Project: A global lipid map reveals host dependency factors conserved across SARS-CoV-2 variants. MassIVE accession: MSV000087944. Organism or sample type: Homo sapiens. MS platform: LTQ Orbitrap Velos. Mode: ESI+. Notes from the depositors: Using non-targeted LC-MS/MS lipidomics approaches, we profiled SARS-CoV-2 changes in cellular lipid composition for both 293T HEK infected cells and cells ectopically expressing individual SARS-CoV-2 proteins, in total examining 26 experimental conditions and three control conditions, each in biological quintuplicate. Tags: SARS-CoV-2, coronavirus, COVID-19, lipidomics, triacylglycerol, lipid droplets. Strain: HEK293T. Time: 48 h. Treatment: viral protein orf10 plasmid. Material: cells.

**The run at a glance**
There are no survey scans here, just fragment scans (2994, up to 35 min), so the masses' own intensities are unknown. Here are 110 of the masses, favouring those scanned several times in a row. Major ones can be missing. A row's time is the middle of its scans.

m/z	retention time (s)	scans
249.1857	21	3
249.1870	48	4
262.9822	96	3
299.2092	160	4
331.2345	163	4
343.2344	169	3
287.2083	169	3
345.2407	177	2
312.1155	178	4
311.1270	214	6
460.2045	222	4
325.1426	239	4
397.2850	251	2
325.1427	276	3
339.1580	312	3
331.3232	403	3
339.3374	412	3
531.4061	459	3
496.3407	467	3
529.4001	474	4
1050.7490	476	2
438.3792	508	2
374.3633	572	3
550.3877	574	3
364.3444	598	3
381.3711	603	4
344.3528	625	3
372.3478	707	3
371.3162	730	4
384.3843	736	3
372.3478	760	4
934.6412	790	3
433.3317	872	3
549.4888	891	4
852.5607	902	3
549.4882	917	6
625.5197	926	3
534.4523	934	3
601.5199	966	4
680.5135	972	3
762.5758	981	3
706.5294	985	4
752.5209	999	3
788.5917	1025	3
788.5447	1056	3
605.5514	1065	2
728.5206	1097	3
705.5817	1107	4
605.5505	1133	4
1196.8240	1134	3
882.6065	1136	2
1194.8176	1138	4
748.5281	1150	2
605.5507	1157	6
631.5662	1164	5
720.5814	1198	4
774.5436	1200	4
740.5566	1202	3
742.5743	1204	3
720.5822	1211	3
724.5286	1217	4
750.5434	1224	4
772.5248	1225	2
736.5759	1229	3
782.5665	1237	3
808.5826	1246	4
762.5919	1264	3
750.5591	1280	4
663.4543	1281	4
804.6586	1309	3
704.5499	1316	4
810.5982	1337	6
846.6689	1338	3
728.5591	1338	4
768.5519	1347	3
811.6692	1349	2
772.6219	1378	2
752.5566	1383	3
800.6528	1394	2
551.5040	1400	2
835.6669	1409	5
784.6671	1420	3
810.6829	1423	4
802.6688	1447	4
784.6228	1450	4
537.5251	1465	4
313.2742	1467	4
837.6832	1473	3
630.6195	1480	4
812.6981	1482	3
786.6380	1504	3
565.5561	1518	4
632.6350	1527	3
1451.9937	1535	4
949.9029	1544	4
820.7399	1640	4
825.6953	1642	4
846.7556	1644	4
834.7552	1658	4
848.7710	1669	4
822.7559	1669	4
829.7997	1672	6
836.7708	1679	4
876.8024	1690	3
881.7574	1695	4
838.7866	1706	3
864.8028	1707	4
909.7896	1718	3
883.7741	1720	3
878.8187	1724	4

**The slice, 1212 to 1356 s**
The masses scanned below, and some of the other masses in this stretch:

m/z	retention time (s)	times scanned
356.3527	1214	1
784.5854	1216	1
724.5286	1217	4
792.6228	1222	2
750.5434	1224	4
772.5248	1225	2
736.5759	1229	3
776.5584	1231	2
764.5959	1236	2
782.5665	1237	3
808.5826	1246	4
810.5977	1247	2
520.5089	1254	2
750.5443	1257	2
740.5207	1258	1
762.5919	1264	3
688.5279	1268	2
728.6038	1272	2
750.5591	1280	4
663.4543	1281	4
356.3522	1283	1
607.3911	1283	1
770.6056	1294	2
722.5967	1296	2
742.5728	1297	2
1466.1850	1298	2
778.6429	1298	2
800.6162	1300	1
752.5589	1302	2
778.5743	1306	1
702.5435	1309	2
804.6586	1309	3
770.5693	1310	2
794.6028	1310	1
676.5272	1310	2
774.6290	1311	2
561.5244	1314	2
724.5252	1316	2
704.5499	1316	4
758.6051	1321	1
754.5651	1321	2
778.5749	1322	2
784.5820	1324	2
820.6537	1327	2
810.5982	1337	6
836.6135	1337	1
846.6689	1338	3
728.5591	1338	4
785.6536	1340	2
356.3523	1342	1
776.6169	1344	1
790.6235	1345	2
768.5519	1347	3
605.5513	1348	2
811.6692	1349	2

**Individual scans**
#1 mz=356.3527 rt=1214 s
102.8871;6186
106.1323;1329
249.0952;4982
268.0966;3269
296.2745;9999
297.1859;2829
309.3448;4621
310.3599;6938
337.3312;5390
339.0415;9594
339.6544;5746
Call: Ion formula probably C22H46NO2+. Much of the strong signal is not assigned to this ion.

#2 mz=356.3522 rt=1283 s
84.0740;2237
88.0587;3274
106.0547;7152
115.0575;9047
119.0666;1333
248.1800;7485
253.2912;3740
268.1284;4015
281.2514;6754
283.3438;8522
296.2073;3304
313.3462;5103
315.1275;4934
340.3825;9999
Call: Neutral losses: HNCO to 313.3462. Ion formula probably C22H46NO2+. Much of the strong signal is not assigned to this ion.

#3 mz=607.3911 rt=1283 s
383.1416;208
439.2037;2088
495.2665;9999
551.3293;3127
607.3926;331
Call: Neutral losses: C4H8 to 551.3293. Assigned ions: 551.3293 C34H48O4P+, 495.2665 C30H40O4P+, 439.2037 C26H32O4P+. C38H56O4P+; most likely C38H55O4P as [M+H]+. No structure assigned. Confidence 0.88. Class: Organic phosphoric acids and derivatives.
Structure candidates for C38H55O4P [M+H]+, most likely first: CC(C)(C)c1ccc(OP(=O)(Oc2ccc(C(C)(C)C)cc2C(C)(C)C)Oc2ccc(C(C)(C)C)cc2C(C)(C)C)cc1 (in silico) 0.16; (2-tert-butylphenyl) bis(2,4-ditert-butylphenyl) phosphate, CC(C)(C)c1ccc(OP(=O)(Oc2ccccc2C(C)(C)C)Oc2ccc(C(C)(C)C)cc2C(C)(C)C)c(C(C)(C)C)c1 0.04; not listed 0.80

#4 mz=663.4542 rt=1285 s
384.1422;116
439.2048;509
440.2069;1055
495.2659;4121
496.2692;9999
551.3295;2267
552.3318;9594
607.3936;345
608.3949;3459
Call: Peaks explained: 551.3295 C34H48O4P+, 495.2659 C30H40O4P+, 439.2048 C26H32O4P+. Likely Tris(2,4-di-tert-butylphenyl)phosphate, CC(C)(C)c1ccc(OP(=O)(Oc2ccc(C(C)(C)C)cc2C(C)(C)C)Oc2ccc(C(C)(C)C)cc2C(C)(C)C)c(C(C)(C)C)c1 (C42H63O4P, [M+H]+).

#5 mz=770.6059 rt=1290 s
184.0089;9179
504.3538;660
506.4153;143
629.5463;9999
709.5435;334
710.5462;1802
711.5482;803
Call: Ion formula probably C44H85NO7P+.

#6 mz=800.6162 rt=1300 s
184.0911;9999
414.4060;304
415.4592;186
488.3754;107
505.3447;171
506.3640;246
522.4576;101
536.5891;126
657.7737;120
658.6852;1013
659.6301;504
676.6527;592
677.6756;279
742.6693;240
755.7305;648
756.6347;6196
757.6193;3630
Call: Ion formula probably C45H87NO8P+. A better scan would help confirm this. Much of the strong signal is not assigned to this ion.

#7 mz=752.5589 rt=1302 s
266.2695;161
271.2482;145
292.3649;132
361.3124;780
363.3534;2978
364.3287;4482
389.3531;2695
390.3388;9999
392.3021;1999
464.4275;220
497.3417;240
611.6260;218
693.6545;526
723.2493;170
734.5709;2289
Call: Ion formula probably C43H79NO7P+.

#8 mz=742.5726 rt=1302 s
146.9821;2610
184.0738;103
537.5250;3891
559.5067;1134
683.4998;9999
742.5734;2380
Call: Neutral losses: C3H9N to 683.4998. Fragments: 683.4998 C37H73NaO7P+, 537.5250 C35H69O3+. C40H82NNaO7P+; most likely C40H82NO7P as [M+Na]+. No structure assigned. Confidence 0.95. Class: Glycerophospholipids.

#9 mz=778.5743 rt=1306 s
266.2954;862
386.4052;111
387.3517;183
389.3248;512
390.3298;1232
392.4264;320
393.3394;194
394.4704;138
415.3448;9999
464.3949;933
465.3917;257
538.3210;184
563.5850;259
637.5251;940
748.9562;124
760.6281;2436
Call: A weak lead: PE 40:4, C45H82NO8P, [M+H-H2O]+. Confidence 0.51.

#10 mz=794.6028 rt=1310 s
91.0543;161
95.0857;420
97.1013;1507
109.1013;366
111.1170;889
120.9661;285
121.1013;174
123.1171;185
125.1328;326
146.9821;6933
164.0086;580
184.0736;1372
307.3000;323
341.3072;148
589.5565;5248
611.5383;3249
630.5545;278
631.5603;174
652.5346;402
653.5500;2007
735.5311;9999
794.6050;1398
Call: Neutral losses: C3H9N to 735.5311. Fragments: 735.5311 C41H77NaO7P+, 611.5383 C39H72NaO3+, 589.5565 C39H73O3+, 146.9821 C2H5NaO4P+. A weak lead: PC O-36:2, C44H86NO7P, [M+Na]+. Confidence 0.64.

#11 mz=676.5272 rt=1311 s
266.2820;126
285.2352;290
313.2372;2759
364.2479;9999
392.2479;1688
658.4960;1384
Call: Ion formula probably C37H75NO7P+. A better scan would help confirm this. Confidence 0.80.

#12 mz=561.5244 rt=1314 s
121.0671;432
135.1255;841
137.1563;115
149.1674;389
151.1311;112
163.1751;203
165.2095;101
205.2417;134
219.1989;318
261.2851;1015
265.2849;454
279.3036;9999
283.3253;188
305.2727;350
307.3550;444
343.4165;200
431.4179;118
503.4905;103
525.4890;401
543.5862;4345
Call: Ion formula probably C37H69O3+. A better scan would help confirm this.

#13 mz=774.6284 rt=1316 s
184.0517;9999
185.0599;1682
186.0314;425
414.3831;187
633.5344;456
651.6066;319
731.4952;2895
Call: Ion formula probably C44H87NO7P+. The selected precursor is its M+2 isotope peak. Confidence 0.50.

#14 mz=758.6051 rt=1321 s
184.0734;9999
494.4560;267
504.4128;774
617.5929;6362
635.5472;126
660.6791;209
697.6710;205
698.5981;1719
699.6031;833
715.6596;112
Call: Ion formula probably C43H85NO7P+. Confidence 0.74. Class: Glycerophospholipids.

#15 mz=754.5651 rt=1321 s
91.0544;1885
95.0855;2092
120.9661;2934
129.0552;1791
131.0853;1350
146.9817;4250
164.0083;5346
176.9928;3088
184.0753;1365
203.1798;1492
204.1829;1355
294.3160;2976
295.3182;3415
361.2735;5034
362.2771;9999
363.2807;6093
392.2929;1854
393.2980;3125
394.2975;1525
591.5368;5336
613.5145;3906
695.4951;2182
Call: By mass alone: 131.0853 C10H11+, 129.0552 C6H9O3+, 95.0855 C7H11+, 91.0544 C7H7+. No formula scored well. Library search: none.

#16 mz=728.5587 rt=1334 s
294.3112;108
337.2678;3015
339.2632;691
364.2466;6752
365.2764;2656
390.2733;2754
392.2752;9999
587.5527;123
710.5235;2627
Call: Ion formula probably C41H79NO7P+. A better scan would help confirm this.

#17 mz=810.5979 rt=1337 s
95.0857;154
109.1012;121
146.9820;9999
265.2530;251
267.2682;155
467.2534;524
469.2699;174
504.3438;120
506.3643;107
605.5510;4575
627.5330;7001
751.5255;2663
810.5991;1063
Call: Neutral losses: C3H9N to 751.5255. Ion formula probably C44H86NNaO8P+. A better scan would help confirm this. Confidence 0.87.

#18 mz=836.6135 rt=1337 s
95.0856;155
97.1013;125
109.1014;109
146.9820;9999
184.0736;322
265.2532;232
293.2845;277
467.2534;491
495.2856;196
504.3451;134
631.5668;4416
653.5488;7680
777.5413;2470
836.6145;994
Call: Neutral losses: C3H9N to 777.5413. C46H88NNaO8P+; most likely C46H88NO8P as [M+Na]+. No structure assigned. Confidence 0.81. Class: Glycerophospholipids. A better scan would help confirm this.

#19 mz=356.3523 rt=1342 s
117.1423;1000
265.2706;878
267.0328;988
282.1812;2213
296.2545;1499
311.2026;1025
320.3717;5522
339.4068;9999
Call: Ion formula probably C22H46NO2+. Much of the strong signal is not assigned to this ion.

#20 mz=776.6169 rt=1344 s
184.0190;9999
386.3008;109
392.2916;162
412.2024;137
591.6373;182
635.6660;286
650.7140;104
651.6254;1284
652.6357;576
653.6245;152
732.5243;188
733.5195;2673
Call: Ion formula probably C43H87NO8P+. A better scan would help confirm this. Much of the strong signal is not assigned to this ion.

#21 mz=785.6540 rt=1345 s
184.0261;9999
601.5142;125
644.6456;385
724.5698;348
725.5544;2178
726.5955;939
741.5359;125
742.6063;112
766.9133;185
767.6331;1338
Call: Ion formula probably C45H90N2O6P+.

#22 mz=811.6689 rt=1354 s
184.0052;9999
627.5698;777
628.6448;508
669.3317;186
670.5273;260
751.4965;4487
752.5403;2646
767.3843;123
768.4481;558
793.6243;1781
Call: Ion formula probably C47H92N2O6P+. A better scan would help confirm this. Much of the strong signal is not assigned to this ion.

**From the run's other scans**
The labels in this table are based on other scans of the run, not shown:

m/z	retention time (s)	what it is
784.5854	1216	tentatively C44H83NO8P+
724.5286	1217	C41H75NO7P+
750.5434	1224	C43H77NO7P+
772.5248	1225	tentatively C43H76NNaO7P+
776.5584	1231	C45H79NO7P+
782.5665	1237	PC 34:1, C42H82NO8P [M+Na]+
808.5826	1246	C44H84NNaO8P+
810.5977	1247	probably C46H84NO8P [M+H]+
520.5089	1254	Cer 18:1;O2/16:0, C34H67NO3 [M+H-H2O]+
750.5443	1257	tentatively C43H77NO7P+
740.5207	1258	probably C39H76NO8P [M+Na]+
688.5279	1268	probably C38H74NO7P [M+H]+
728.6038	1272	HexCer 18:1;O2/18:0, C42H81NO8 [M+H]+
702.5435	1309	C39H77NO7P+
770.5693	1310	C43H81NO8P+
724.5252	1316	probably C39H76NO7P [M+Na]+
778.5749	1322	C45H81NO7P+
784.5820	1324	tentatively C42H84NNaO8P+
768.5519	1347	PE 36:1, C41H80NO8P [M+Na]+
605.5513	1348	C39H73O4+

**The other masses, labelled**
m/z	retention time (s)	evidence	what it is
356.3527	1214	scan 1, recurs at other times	tentatively C22H46NO2+ (the spectrum may be mixed) (perhaps background, or a peak's tail)
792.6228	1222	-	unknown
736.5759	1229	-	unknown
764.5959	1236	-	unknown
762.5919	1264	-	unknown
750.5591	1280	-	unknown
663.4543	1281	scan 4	likely Tris(2,4-di-tert-butylphenyl)phosphate, C42H63O4P [M+H]+, usually a lab contaminant
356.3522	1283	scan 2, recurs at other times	tentatively C22H46NO2+ (the spectrum may be mixed) (perhaps background, or a peak's tail)
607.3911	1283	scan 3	probably C38H55O4P [M+H]+
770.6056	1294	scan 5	tentatively C44H85NO7P+
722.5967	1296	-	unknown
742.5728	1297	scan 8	probably C40H82NO7P [M+Na]+
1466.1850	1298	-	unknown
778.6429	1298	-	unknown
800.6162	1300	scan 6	tentatively C45H87NO8P+ (the spectrum may be mixed)
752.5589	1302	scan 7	tentatively C43H79NO7P+
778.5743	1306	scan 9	tentatively PE 40:4, C45H82NO8P [M+H-H2O]+
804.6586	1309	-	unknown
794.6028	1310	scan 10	tentatively PC O-36:2, C44H86NO7P [M+Na]+
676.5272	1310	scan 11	tentatively C37H75NO7P+
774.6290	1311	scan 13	perhaps an isotope peak of C44H87NO7P+
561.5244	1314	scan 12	tentatively C37H69O3+
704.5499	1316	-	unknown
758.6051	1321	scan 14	tentatively C43H85NO7P+
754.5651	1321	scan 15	unknown
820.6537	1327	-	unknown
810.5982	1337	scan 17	tentatively C44H86NNaO8P+
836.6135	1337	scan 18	probably C46H88NO8P [M+Na]+
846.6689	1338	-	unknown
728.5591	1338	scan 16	tentatively C41H79NO7P+
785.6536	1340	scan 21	tentatively C45H90N2O6P+
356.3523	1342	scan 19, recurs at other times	tentatively C22H46NO2+ (the spectrum may be mixed) (perhaps background, or a peak's tail)
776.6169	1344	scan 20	tentatively C43H87NO8P+ (the spectrum may be mixed)
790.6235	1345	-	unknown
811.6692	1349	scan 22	tentatively C47H92N2O6P+ (the spectrum may be mixed)